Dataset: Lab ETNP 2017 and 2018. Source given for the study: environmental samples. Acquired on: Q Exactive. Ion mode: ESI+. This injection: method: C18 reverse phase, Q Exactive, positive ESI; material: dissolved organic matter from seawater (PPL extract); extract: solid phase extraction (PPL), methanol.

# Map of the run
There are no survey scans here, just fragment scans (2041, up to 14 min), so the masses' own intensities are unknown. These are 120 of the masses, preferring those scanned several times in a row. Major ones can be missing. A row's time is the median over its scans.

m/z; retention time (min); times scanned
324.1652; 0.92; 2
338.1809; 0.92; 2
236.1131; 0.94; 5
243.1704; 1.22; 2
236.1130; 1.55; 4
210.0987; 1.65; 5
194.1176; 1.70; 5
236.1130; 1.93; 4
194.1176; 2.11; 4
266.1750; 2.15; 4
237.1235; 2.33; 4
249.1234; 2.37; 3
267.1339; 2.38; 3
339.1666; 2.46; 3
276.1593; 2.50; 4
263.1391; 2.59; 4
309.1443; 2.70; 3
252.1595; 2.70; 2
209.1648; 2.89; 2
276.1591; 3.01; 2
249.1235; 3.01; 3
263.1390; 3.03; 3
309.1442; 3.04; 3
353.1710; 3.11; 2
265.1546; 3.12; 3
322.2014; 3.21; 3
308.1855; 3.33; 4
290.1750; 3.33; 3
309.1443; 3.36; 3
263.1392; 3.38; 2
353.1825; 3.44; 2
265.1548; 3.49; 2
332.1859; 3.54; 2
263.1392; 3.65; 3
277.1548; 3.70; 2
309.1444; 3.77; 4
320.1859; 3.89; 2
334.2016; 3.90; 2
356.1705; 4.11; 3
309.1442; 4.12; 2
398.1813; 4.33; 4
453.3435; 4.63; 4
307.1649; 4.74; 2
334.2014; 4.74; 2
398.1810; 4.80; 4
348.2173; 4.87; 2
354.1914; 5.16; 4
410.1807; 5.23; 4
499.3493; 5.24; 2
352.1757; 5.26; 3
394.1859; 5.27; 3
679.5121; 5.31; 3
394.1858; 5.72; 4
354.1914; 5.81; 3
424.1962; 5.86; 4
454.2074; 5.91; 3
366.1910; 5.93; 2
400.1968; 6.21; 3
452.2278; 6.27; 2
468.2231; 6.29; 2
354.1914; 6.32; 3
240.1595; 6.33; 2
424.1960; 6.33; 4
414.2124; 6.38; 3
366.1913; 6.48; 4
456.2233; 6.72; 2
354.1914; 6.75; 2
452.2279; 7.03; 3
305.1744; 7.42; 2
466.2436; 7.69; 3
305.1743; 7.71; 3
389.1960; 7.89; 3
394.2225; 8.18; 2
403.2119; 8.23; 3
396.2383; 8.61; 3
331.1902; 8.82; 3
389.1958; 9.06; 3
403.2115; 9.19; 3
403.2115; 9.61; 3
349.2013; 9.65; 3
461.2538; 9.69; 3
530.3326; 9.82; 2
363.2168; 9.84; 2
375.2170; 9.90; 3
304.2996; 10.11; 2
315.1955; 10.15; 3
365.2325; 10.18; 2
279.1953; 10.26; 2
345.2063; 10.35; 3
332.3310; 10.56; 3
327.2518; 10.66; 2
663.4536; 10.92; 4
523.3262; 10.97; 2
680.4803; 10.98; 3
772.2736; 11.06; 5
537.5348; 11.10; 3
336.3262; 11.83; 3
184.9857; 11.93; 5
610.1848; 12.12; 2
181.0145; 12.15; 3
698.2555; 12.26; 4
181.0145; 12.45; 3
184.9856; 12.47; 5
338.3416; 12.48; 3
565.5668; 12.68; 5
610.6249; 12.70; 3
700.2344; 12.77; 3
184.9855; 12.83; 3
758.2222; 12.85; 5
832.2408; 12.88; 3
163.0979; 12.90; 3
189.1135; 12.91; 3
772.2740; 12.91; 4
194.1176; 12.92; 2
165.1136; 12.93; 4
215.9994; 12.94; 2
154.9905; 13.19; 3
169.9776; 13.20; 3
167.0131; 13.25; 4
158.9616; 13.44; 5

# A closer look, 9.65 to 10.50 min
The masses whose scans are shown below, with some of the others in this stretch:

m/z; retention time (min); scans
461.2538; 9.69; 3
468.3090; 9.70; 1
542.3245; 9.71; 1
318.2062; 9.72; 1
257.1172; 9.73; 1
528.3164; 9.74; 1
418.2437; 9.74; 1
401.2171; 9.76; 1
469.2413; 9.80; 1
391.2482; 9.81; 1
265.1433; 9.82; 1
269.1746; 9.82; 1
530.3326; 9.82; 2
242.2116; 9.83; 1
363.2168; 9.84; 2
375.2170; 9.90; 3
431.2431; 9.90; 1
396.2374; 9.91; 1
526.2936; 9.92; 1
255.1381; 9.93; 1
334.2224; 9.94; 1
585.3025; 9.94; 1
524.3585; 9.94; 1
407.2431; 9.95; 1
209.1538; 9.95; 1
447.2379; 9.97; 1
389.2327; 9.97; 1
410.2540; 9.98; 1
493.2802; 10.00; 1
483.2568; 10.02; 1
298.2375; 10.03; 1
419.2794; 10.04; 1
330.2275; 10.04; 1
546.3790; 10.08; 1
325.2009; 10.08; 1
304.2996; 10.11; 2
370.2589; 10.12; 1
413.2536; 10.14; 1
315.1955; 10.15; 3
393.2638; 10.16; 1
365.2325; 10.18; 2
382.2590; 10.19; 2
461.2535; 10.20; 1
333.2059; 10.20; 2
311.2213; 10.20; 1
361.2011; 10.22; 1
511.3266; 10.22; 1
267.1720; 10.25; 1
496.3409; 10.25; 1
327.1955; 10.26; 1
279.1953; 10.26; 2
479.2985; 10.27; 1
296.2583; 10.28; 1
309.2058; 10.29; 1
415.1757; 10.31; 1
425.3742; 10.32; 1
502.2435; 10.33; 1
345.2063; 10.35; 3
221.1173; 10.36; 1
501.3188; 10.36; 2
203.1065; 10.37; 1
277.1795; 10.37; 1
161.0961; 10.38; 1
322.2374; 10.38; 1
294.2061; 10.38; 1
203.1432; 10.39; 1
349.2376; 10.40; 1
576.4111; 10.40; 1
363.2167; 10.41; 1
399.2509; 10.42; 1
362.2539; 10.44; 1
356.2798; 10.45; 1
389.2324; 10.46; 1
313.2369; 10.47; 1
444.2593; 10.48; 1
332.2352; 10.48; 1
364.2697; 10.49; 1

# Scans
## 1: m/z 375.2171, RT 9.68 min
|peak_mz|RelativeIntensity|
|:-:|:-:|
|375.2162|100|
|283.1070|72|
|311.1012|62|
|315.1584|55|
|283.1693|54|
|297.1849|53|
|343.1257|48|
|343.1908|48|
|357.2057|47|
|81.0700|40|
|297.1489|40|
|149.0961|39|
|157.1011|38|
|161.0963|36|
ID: Composition C22H31O5+; not identified further. Confidence 0.97.
Peak assignments:
  m/z 375.2162 precursor
  m/z 357.2057 C22H29O4+ (loss of H2O)
  m/z 343.1908 C21H27O4+ (loss of CH4O)
  m/z 315.1584 C19H23O4+ (loss of C3H8O)
  m/z 297.1849 C20H25O2+ (loss of C2H6O3)
  m/z 297.1489 C19H21O3+
  m/z 283.1693 C19H23O2+ (loss of C3H8O3)
  m/z 161.0963 C11H13O+
  m/z 157.1011 C12H13+
  m/z 149.0961 C10H13O+
  m/z 81.0700 C6H9+

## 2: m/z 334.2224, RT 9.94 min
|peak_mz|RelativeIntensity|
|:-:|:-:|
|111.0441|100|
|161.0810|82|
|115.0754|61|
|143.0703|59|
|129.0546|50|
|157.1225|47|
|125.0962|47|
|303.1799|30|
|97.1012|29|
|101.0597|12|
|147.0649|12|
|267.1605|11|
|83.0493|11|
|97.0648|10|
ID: C16H32NO6+; most likely C16H28O6 as [M+NH4]+. No structure assigned. Confidence 0.99. Likely class: Fatty Acyls.
Peak assignments:
  m/z 303.1799 C15H27O6+ (loss of CH5N)
  m/z 161.0810 C7H13O4+
  m/z 157.1225 C9H17O2+
  m/z 147.0649 C6H11O4+
  m/z 143.0703 C7H11O3+
  m/z 129.0546 C6H9O3+
  m/z 125.0962 C8H13O+
  m/z 115.0754 C6H11O2+
  m/z 111.0441 C6H7O2+
  m/z 101.0597 C5H9O2+
  m/z 97.1012 C7H13+
  m/z 97.0648 C6H9O+
  m/z 83.0493 C5H7O+

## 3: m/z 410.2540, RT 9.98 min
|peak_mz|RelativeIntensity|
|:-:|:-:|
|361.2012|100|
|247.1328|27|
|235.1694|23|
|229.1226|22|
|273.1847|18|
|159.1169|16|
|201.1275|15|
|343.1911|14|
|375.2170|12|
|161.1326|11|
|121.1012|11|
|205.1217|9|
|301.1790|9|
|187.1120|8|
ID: C22H36NO6+; most likely C22H32O6 as [M+NH4]+. No structure assigned. Confidence 1.00.
Peak assignments:
  m/z 375.2170 C22H31O5+ (loss of H2O + NH3)
  m/z 361.2012 C21H29O5+
  m/z 343.1911 C21H27O4+
  m/z 301.1790 C19H25O3+
  m/z 273.1847 C18H25O2+
  m/z 247.1328 C15H19O3+
  m/z 235.1694 C15H23O2+
  m/z 205.1217 C13H17O2+
  m/z 201.1275 C14H17O+
  m/z 187.1120 C13H15O+
  m/z 161.1326 C12H17+
  m/z 159.1169 C12H15+
  m/z 121.1012 C9H13+

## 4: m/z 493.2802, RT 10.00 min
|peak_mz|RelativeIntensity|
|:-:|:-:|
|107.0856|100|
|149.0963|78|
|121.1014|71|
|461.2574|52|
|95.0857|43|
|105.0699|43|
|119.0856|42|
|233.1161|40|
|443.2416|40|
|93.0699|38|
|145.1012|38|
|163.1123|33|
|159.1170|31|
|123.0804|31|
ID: Composition C27H41O8+; not identified further. Confidence 0.98.
Peak assignments:
  m/z 443.2416 C26H35O6+
  m/z 163.1123 C11H15O+
  m/z 159.1170 C12H15+
  m/z 149.0963 C10H13O+
  m/z 145.1012 C11H13+
  m/z 123.0804 C8H11O+
  m/z 121.1014 C9H13+
  m/z 119.0856 C9H11+
  m/z 107.0856 C8H11+
  m/z 105.0699 C8H9+
  m/z 95.0857 C7H11+
  m/z 93.0699 C7H9+

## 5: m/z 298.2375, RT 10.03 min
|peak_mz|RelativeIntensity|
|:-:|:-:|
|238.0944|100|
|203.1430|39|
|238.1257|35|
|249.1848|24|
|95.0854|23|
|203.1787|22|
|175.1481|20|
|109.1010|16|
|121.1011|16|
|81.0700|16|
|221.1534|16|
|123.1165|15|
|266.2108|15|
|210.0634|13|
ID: Ion formula probably C17H32NO3+. Confidence 0.81.
Peak assignments:
  m/z 266.2108 C16H28NO2+ (loss of CH4O)
  m/z 249.1848 C16H25O2+
  m/z 221.1534 C14H21O2+
  m/z 203.1787 C15H23+
  m/z 203.1430 C14H19O+
  m/z 123.1165 C9H15+
  m/z 121.1011 C9H13+
  m/z 109.1010 C8H13+
  m/z 95.0854 C7H11+
  m/z 81.0700 C6H9+

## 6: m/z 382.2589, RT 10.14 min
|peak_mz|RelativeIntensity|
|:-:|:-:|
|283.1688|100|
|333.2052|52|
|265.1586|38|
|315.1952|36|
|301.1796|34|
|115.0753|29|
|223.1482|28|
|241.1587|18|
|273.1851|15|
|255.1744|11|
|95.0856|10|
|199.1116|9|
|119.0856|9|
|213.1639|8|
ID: Composition C21H36NO5+; not identified further. Confidence 1.00.
Peak assignments:
  m/z 333.2052 C20H29O4+
  m/z 315.1952 C20H27O3+
  m/z 301.1796 C19H25O3+
  m/z 283.1688 C19H23O2+
  m/z 273.1851 C18H25O2+
  m/z 265.1586 C19H21O+
  m/z 255.1744 C18H23O+
  m/z 199.1116 C14H15O+
  m/z 119.0856 C9H11+
  m/z 115.0753 C6H11O2+
  m/z 95.0856 C7H11+

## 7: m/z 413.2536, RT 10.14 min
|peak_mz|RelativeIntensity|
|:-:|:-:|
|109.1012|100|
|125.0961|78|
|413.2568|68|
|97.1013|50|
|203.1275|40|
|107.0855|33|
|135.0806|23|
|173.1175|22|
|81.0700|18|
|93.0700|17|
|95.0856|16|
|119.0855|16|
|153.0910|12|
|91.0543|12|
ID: Tentative formulas, best first: C22H37O7+ 0.86. If C22H37O7+: peaks explained: 203.1275 C10H19O4+, 173.1175 C9H17O3+, 153.0910 C9H13O2+, 135.0806 C9H11O+, 125.0961 C8H13O+, 119.0855 C9H11+, 109.1012 C8H13+, 107.0855 C8H11+, 97.1013 C7H13+, 95.0856 C7H11+, 93.0700 C7H9+, 91.0543 C7H7+, 81.0700 C6H9+. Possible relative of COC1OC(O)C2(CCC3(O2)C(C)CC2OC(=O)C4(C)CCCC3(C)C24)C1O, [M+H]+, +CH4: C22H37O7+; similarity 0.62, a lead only.

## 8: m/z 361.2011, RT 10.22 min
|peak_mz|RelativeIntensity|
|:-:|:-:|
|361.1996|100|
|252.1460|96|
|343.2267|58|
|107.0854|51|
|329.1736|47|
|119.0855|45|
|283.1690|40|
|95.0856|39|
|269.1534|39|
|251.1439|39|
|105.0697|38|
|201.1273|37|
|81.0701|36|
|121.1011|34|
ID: Composition C21H29O5+; not identified further. Confidence 0.96.
Peak assignments:
  m/z 361.1996 precursor
  m/z 329.1736 C20H25O4+ (loss of CH4O)
  m/z 283.1690 C19H23O2+ (loss of C2H6O3)
  m/z 269.1534 C18H21O2+ (loss of C3H8O3)
  m/z 251.1439 C18H19O+
  m/z 201.1273 C14H17O+
  m/z 121.1011 C9H13+
  m/z 119.0855 C9H11+
  m/z 107.0854 C8H11+
  m/z 105.0697 C8H9+
  m/z 95.0856 C7H11+
  m/z 81.0701 C6H9+

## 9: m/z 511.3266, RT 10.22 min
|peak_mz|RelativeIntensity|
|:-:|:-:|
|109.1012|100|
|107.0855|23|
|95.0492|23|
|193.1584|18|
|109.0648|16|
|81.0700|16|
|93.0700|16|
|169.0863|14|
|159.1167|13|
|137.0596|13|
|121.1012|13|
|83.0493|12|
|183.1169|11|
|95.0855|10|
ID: C28H47O8+; most likely C28H46O8 as [M+H]+. No structure assigned. Confidence 0.93.
Peak assignments:
  m/z 193.1584 C13H21O+
  m/z 183.1169 C14H15+
  m/z 169.0863 C9H13O3+
  m/z 159.1167 C12H15+
  m/z 137.0596 C8H9O2+
  m/z 121.1012 C9H13+
  m/z 109.1012 C8H13+
  m/z 109.0648 C7H9O+
  m/z 107.0855 C8H11+
  m/z 95.0855 C7H11+
  m/z 95.0492 C6H7O+
  m/z 93.0700 C7H9+
  m/z 83.0493 C5H7O+
  m/z 81.0700 C6H9+

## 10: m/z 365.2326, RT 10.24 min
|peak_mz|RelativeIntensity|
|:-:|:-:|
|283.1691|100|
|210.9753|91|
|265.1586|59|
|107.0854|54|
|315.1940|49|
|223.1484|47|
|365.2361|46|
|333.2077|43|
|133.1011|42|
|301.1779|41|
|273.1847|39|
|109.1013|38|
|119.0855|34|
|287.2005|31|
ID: C21H33O5+; most likely C21H32O5 as [M+H]+. No structure assigned. Confidence 0.85.
Peak assignments:
  m/z 365.2361 precursor
  m/z 287.2005 C19H27O2+ (loss of C2H6O3)
  m/z 283.1691 C19H23O2+
  m/z 273.1847 C18H25O2+ (loss of C3H8O3)
  m/z 265.1586 C19H21O+
  m/z 133.1011 C10H13+
  m/z 119.0855 C9H11+
  m/z 109.1013 C8H13+
  m/z 107.0854 C8H11+

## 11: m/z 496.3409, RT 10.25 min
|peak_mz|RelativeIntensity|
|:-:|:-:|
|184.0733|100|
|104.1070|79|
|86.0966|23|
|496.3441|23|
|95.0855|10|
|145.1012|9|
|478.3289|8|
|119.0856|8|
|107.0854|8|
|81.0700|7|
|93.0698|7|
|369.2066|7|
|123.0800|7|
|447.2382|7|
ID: Lipid: LPC 16:0 (C24H50NO7P, [M+H]+).
Peak assignments:
  m/z 496.3441 precursor
  m/z 478.3289 C24H49NO6P+ (loss of H2O)
  m/z 184.0733 C5H15NO4P+
  m/z 145.1012 C11H13+
  m/z 123.0800 C8H11O+
  m/z 119.0856 C9H11+
  m/z 107.0854 C8H11+
  m/z 104.1070 C5H14NO+
  m/z 95.0855 C7H11+
  m/z 93.0698 C7H9+
  m/z 86.0966 C5H12N+
  m/z 81.0700 C6H9+

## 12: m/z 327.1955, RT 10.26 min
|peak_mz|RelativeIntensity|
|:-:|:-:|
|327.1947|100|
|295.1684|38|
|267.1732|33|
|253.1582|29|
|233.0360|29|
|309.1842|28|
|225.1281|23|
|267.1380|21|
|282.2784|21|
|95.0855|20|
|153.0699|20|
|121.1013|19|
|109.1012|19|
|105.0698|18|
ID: Composition C21H27O3+; not identified further. Confidence 1.00.
Peak assignments:
  m/z 327.1947 precursor
  m/z 309.1842 C21H25O2+ (loss of H2O)
  m/z 295.1684 C20H23O2+ (loss of CH4O)
  m/z 267.1380 C18H19O2+ (loss of C3H8O)
  m/z 253.1582 C18H21O+ (loss of C3H6O2)
  m/z 225.1281 C16H17O+
  m/z 153.0699 C12H9+
  m/z 121.1013 C9H13+
  m/z 109.1012 C8H13+
  m/z 105.0698 C8H9+
  m/z 95.0855 C7H11+

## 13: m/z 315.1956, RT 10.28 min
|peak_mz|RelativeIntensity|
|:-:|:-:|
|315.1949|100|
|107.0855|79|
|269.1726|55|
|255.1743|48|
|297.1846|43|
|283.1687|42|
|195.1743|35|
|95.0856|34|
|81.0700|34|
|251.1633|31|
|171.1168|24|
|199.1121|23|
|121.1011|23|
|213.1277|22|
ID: Ion formula probably C20H27O3+. A better scan would help confirm this. Confidence 0.89.
Peak assignments:
  m/z 315.1949 precursor
  m/z 297.1846 C20H25O2+ (loss of H2O)
  m/z 283.1687 C19H23O2+ (loss of CH4O)
  m/z 255.1743 C18H23O+ (loss of C2H4O2)
  m/z 251.1633 C15H23O3+ (loss of C5H4)
  m/z 213.1277 C15H17O+
  m/z 199.1121 C14H15O+
  m/z 195.1743 C13H23O+
  m/z 171.1168 C13H15+
  m/z 121.1011 C9H13+
  m/z 107.0855 C8H11+
  m/z 95.0856 C7H11+
  m/z 81.0700 C6H9+
Structure candidates for C20H26O3 [M+H]+, most likely first:
  CC(C)c1ccc2c(c1)C(=O)CC1C(C)(C(=O)O)CCCC21C 12%
  none of these 88%

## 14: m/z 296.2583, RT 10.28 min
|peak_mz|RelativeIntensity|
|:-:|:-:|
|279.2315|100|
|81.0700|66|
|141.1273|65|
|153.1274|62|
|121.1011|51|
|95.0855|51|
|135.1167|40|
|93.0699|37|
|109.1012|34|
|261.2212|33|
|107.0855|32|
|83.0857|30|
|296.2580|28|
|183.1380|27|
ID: Composition C18H34NO2+; not identified further. Confidence 1.00.
Peak assignments:
  m/z 296.2580 precursor
  m/z 279.2315 C18H31O2+ (loss of NH3)
  m/z 261.2212 C18H29O+ (loss of H2O + NH3)
  m/z 183.1380 C11H19O2+
  m/z 153.1274 C10H17O+
  m/z 141.1273 C9H17O+
  m/z 135.1167 C10H15+
  m/z 121.1011 C9H13+
  m/z 109.1012 C8H13+
  m/z 107.0855 C8H11+
  m/z 95.0855 C7H11+
  m/z 93.0699 C7H9+
  m/z 83.0857 C6H11+
  m/z 81.0700 C6H9+

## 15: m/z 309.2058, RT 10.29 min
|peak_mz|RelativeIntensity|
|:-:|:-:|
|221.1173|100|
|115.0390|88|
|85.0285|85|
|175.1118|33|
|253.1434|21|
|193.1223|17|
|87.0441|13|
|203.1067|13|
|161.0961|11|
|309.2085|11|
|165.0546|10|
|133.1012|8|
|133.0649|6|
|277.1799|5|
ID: Composition C18H29O4+; not identified further. Confidence 0.97.
Peak assignments:
  m/z 309.2085 precursor
  m/z 277.1799 C17H25O3+ (loss of CH4O)
  m/z 253.1434 C14H21O4+ (loss of C4H8)
  m/z 221.1173 C13H17O3+ (loss of C5H12O)
  m/z 193.1223 C12H17O2+
  m/z 175.1118 C12H15O+
  m/z 165.0546 C9H9O3+
  m/z 161.0961 C11H13O+
  m/z 133.1012 C10H13+
  m/z 133.0649 C9H9O+
  m/z 115.0390 C5H7O3+
  m/z 87.0441 C4H7O2+
  m/z 85.0285 C4H5O2+

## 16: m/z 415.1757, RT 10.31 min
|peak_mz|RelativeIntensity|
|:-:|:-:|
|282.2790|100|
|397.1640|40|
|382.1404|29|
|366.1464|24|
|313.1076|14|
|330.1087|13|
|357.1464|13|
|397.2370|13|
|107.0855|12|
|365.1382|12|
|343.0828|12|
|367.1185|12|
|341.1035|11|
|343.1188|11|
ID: Losses from the precursor: H2O to 397.1640. Fragments with one fitting formula: 107.0855 C8H11+.

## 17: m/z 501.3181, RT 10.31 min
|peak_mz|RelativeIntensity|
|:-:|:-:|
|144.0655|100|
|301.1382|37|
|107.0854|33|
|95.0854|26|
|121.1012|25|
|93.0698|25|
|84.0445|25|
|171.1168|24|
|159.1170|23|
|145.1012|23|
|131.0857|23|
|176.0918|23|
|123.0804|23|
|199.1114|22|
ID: C25H45N2O8+; most likely C25H44N2O8 as [M+H]+. No structure assigned. A better scan would help confirm this. Confidence 0.80.
Peak assignments:
  m/z 199.1114 C14H15O+
  m/z 176.0918 C7H14NO4+
  m/z 171.1168 C13H15+
  m/z 159.1170 C12H15+
  m/z 145.1012 C11H13+
  m/z 144.0655 C6H10NO3+
  m/z 131.0857 C10H11+
  m/z 123.0804 C8H11O+
  m/z 121.1012 C9H13+
  m/z 107.0854 C8H11+
  m/z 95.0854 C7H11+
  m/z 93.0698 C7H9+
  m/z 84.0445 C4H6NO+

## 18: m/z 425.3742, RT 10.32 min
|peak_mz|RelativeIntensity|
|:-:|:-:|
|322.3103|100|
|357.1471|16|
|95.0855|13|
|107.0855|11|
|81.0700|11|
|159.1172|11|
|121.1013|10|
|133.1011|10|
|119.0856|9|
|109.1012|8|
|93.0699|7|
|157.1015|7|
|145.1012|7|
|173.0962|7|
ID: Composition C25H49N2O3+; not identified further. Confidence 1.00.
Peak assignments:
  m/z 322.3103 C21H40NO+
  m/z 173.0962 C12H13O+
  m/z 159.1172 C12H15+
  m/z 157.1015 C12H13+
  m/z 145.1012 C11H13+
  m/z 133.1011 C10H13+
  m/z 121.1013 C9H13+
  m/z 119.0856 C9H11+
  m/z 109.1012 C8H13+
  m/z 107.0855 C8H11+
  m/z 95.0855 C7H11+
  m/z 93.0699 C7H9+
  m/z 81.0700 C6H9+
Structure candidates for C25H48N2O3 [M+H]+, most likely first:
  CCCCCCCCC=CCCCCCCCC(=O)NCCC[N+](C)(C)CC(=O)[O-] 27%
  none of these 73%

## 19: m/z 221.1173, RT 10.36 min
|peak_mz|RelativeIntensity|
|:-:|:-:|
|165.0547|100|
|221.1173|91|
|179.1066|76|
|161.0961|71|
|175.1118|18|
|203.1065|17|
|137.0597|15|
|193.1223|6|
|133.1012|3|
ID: Composition C13H17O3+; not identified further. Confidence 1.00.
Peak assignments:
  m/z 221.1173 precursor
  m/z 203.1065 C13H15O2+ (loss of H2O)
  m/z 193.1223 C12H17O2+ (loss of CO)
  m/z 179.1066 C11H15O2+ (loss of C2H2O)
  m/z 175.1118 C12H15O+ (loss of CH2O2)
  m/z 165.0547 C9H9O3+ (loss of C4H8)
  m/z 161.0961 C11H13O+ (loss of C2H4O2)
  m/z 137.0597 C8H9O2+ (loss of C5H8O)

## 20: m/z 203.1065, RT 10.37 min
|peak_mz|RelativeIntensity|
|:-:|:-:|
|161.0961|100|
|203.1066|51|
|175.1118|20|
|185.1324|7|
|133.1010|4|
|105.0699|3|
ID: Composition C13H15O2+; not identified further. Confidence 1.00.
Peak assignments:
  m/z 203.1066 precursor
  m/z 175.1118 C12H15O+ (loss of CO)
  m/z 161.0961 C11H13O+ (loss of C2H2O)

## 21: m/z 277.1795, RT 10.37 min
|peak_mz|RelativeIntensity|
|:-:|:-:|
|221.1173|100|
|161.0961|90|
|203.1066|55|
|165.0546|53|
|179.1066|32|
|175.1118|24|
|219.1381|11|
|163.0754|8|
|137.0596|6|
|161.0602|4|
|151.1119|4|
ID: Composition C17H25O3+; not identified further. Confidence 1.00.
Peak assignments:
  m/z 221.1173 C13H17O3+ (loss of C4H8)
  m/z 219.1381 C14H19O2+ (loss of C3H6O)
  m/z 203.1066 C13H15O2+ (loss of C4H10O)
  m/z 179.1066 C11H15O2+ (loss of C6H10O)
  m/z 175.1118 C12H15O+
  m/z 165.0546 C9H9O3+
  m/z 163.0754 C10H11O2+
  m/z 161.0961 C11H13O+
  m/z 161.0602 C10H9O2+
  m/z 137.0596 C8H9O2+

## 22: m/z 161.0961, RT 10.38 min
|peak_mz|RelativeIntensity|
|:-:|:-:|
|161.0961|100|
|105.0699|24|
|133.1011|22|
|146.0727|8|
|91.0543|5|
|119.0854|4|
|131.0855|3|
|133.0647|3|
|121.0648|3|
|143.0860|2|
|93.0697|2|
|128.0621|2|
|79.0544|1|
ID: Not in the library, but it fragments like 4-Phenyl-3-buten-2-one (CC(=O)C=Cc1ccccc1) offset by +14.0157 = +CH2. 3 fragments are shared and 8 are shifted. Likely C11H12O, observed as [M+H]+. Suggests one more CH2 (methylated form or homolog). Treat the relationship as a lead only.
Peak assignments:
  m/z 161.0961 precursor
  m/z 146.0727 C10H10O+•
  m/z 143.0860 C11H11+ (loss of H2O)
  m/z 133.1011 C10H13+ (loss of CO)
  m/z 131.0855 C10H11+ (loss of CH2O)
  m/z 121.0648 C8H9O+ (loss of C3H4)
  m/z 119.0854 C9H11+ (loss of C2H2O)
  m/z 105.0699 C8H9+ (loss of C3H4O)
  m/z 93.0697 C7H9+ (loss of C4H4O)
  m/z 91.0543 C7H7+ (loss of C4H6O)
  m/z 79.0544 C6H7+ (loss of C5H6O)

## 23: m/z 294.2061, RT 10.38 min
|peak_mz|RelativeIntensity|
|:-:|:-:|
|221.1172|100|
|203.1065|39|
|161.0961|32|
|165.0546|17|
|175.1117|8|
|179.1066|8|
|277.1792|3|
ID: Composition C17H28NO3+; not identified further. Confidence 1.00.
Peak assignments:
  m/z 221.1172 C13H17O3+ (loss of C4H11N)
  m/z 179.1066 C11H15O2+
  m/z 175.1117 C12H15O+
  m/z 165.0546 C9H9O3+
  m/z 161.0961 C11H13O+

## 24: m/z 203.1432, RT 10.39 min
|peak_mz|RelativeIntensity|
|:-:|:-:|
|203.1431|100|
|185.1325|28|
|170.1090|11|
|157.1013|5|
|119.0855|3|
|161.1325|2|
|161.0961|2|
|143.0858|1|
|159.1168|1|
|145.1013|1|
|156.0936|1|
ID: Composition C14H19O+; not identified further. Confidence 1.00.
Peak assignments:
  m/z 203.1431 precursor
  m/z 185.1325 C14H17+ (loss of H2O)
  m/z 170.1090 C13H14+•
  m/z 161.1325 C12H17+ (loss of C2H2O)
  m/z 161.0961 C11H13O+ (loss of C3H6)
  m/z 157.1013 C12H13+ (loss of C2H6O)
  m/z 119.0855 C9H11+ (loss of C5H8O)

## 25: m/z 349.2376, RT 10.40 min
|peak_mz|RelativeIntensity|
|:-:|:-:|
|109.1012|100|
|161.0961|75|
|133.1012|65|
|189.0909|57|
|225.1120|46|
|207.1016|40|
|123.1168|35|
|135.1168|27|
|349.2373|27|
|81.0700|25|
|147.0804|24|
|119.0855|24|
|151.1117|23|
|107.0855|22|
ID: Composition C21H33O4+; not identified further. Confidence 1.00.
Peak assignments:
  m/z 349.2373 precursor
  m/z 225.1120 C12H17O4+
  m/z 207.1016 C12H15O3+
  m/z 189.0909 C12H13O2+
  m/z 161.0961 C11H13O+
  m/z 151.1117 C10H15O+
  m/z 147.0804 C10H11O+
  m/z 135.1168 C10H15+
  m/z 133.1012 C10H13+
  m/z 123.1168 C9H15+
  m/z 119.0855 C9H11+
  m/z 109.1012 C8H13+
  m/z 107.0855 C8H11+
  m/z 81.0700 C6H9+

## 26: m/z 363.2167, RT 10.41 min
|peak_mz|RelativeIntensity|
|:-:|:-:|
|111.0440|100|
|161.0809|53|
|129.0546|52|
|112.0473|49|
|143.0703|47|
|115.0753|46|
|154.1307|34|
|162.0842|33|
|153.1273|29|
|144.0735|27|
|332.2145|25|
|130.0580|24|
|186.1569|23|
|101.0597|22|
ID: Composition C21H31O5+; not identified further. Another ion of the same compound would help confirm this. Confidence 0.92.
Peak assignments:
  m/z 161.0809 C7H13O4+
  m/z 153.1273 C10H17O+
  m/z 143.0703 C7H11O3+
  m/z 129.0546 C6H9O3+
  m/z 115.0753 C6H11O2+
  m/z 111.0440 C6H7O2+
  m/z 101.0597 C5H9O2+

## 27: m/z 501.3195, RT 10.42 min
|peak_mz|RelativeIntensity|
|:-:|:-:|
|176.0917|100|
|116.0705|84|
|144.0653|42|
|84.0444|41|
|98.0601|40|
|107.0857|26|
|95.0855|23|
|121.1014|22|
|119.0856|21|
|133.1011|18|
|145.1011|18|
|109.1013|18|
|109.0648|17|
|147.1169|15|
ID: C25H45N2O8+; most likely C25H44N2O8 as [M+H]+. No structure assigned. Confidence 0.89.
Peak assignments:
  m/z 176.0917 C7H14NO4+
  m/z 147.1169 C11H15+
  m/z 145.1011 C11H13+
  m/z 144.0653 C6H10NO3+
  m/z 133.1011 C10H13+
  m/z 121.1014 C9H13+
  m/z 119.0856 C9H11+
  m/z 116.0705 C5H10NO2+
  m/z 109.1013 C8H13+
  m/z 109.0648 C7H9O+
  m/z 107.0857 C8H11+
  m/z 98.0601 C5H8NO+
  m/z 95.0855 C7H11+
  m/z 84.0444 C4H6NO+

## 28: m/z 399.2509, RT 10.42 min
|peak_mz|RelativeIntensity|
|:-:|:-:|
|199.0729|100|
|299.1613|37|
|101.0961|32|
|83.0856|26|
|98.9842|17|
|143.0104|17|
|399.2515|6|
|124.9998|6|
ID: Tri(butoxyethyl)phosphate, C18H39O7P, [M+H]+, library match (level 2). SMILES CCCCOCCOP(=O)(OCCOCCCC)OCCOCCCC.
Peak assignments:
  m/z 399.2515 precursor
  m/z 299.1613 C12H28O6P+
  m/z 199.0729 C6H16O5P+
  m/z 143.0104 C2H8O5P+
  m/z 124.9998 C2H6O4P+
  m/z 101.0961 C6H13O+
  m/z 98.9842 H4O4P+
  m/z 83.0856 C6H11+

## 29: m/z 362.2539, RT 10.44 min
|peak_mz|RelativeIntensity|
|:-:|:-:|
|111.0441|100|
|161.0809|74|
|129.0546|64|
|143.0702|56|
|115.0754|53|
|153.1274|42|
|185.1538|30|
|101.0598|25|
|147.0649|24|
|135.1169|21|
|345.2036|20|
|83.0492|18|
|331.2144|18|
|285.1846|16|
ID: C18H36NO6+; most likely C18H32O6 as [M+NH4]+. No structure assigned. Confidence 0.98. Likely class: Fatty Acyls.
Peak assignments:
  m/z 185.1538 C11H21O2+
  m/z 161.0809 C7H13O4+
  m/z 153.1274 C10H17O+
  m/z 147.0649 C6H11O4+
  m/z 143.0702 C7H11O3+
  m/z 135.1169 C10H15+
  m/z 129.0546 C6H9O3+
  m/z 115.0754 C6H11O2+
  m/z 111.0441 C6H7O2+
  m/z 101.0598 C5H9O2+
  m/z 83.0492 C5H7O+

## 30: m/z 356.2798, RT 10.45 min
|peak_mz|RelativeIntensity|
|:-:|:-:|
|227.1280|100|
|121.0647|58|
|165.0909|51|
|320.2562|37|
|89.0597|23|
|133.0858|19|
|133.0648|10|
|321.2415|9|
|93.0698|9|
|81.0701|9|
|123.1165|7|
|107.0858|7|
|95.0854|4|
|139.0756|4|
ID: C20H38NO4+; most likely C20H34O4 as [M+NH4]+. No structure assigned. Confidence 0.95.
Peak assignments:
  m/z 321.2415 C20H33O3+ (loss of H2O + NH3)
  m/z 227.1280 C12H19O4+
  m/z 165.0909 C10H13O2+
  m/z 133.0648 C9H9O+
  m/z 123.1165 C9H15+
  m/z 121.0647 C8H9O+
  m/z 107.0858 C8H11+
  m/z 95.0854 C7H11+
  m/z 93.0698 C7H9+
  m/z 81.0701 C6H9+
Structure candidates for C20H34O4 [M+NH4]+, most likely first:
  CC(C)(C)CC(C)(C)c1ccc(OCCOCCOCCO)cc1 49%
  none of these 51%

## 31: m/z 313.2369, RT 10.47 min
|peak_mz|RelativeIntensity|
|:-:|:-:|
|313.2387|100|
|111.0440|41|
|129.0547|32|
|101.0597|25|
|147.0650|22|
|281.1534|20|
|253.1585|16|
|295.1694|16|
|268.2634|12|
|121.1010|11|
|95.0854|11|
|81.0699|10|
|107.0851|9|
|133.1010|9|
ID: Composition C18H33O4+; not identified further. Confidence 1.00.
Peak assignments:
  m/z 313.2387 precursor
  m/z 147.0650 C6H11O4+
  m/z 133.1010 C10H13+
  m/z 129.0547 C6H9O3+
  m/z 121.1010 C9H13+
  m/z 111.0440 C6H7O2+
  m/z 107.0851 C8H11+
  m/z 101.0597 C5H9O2+
  m/z 95.0854 C7H11+
  m/z 81.0699 C6H9+

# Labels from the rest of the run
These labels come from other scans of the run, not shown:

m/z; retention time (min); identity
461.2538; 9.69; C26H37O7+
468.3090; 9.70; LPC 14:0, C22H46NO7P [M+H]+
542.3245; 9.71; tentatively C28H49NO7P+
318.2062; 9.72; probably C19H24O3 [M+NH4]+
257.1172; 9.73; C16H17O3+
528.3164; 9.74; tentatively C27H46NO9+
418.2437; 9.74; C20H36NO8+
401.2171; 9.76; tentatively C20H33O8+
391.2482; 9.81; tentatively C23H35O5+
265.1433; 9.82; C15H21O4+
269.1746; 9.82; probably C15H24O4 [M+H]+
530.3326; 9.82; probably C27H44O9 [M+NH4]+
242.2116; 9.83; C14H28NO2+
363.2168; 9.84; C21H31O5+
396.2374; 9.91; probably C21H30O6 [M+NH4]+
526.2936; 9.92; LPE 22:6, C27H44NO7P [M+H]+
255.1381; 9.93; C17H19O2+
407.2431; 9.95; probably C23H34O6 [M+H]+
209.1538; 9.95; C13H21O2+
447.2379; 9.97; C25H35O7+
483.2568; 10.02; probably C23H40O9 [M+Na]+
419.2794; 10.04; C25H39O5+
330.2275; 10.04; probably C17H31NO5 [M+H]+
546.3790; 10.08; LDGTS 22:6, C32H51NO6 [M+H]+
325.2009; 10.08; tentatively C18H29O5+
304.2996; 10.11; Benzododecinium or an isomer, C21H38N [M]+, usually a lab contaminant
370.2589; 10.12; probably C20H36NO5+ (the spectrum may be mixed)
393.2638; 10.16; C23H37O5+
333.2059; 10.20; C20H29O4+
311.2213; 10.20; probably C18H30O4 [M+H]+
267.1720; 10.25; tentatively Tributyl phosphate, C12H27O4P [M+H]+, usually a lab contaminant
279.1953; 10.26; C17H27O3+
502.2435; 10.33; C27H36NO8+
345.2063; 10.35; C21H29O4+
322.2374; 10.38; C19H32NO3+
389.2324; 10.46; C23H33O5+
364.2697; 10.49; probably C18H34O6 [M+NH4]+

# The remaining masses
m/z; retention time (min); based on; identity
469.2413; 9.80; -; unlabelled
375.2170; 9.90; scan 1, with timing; probably [M+H-H2O]+ of the molecule that gives 410.2540 (C22H32O6)
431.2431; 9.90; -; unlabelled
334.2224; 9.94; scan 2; probably C16H28O6 [M+NH4]+
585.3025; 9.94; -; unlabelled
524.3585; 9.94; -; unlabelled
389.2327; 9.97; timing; probably [M+H-H2O]+ of the molecule that gives 407.2431 (C23H34O6)
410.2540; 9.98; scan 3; probably C22H32O6 [M+NH4]+
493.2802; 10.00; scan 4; C27H41O8+
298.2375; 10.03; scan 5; tentatively C17H32NO3+
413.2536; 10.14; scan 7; unlabelled
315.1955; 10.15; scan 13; tentatively C20H27O3+
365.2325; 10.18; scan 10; probably C21H32O5 [M+H]+
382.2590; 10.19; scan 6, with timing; probably [M+NH4]+ of the molecule that gives 365.2325 (C21H32O5)
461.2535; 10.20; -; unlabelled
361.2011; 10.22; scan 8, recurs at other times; C21H29O5+ (perhaps background, or a peak's tail)
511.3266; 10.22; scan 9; probably C28H46O8 [M+H]+
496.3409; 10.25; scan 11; LPC 16:0, C24H50NO7P [M+H]+
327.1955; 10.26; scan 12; C21H27O3+
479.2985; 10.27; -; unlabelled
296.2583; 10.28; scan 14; C18H34NO2+
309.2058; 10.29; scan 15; C18H29O4+
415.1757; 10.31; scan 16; unlabelled
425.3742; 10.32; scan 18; C25H49N2O3+
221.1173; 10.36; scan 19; C13H17O3+
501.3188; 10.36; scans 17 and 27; probably C25H44N2O8 [M+H]+
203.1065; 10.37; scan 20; C13H15O2+
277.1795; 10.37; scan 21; C17H25O3+
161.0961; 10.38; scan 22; probably C11H12O [M+H]+
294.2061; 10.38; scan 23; C17H28NO3+
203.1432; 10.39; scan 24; C14H19O+
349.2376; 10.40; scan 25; C21H33O4+
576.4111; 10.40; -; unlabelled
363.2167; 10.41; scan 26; probably C21H31O5+
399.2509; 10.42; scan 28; putatively Tri(butoxyethyl)phosphate, C18H39O7P [M+H]+, usually a lab contaminant
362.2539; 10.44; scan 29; probably C18H32O6 [M+NH4]+
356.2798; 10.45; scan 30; probably C20H34O4 [M+NH4]+
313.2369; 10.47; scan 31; C18H33O4+
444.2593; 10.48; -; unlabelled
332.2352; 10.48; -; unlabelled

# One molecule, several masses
- At 9.95 min, 2 masses probably come from one molecule, C23H34O6: 407.2431 [M+H]+ and 389.2327 [M+H-H2O]+.
- At 9.98 min, 2 masses probably come from one molecule, C22H32O6: 410.2540 [M+NH4]+ and 375.2170 [M+H-H2O]+.
- At 10.18 min, 2 masses probably come from one molecule, C21H32O5: 365.2325 [M+H]+ and 382.2590 [M+NH4]+.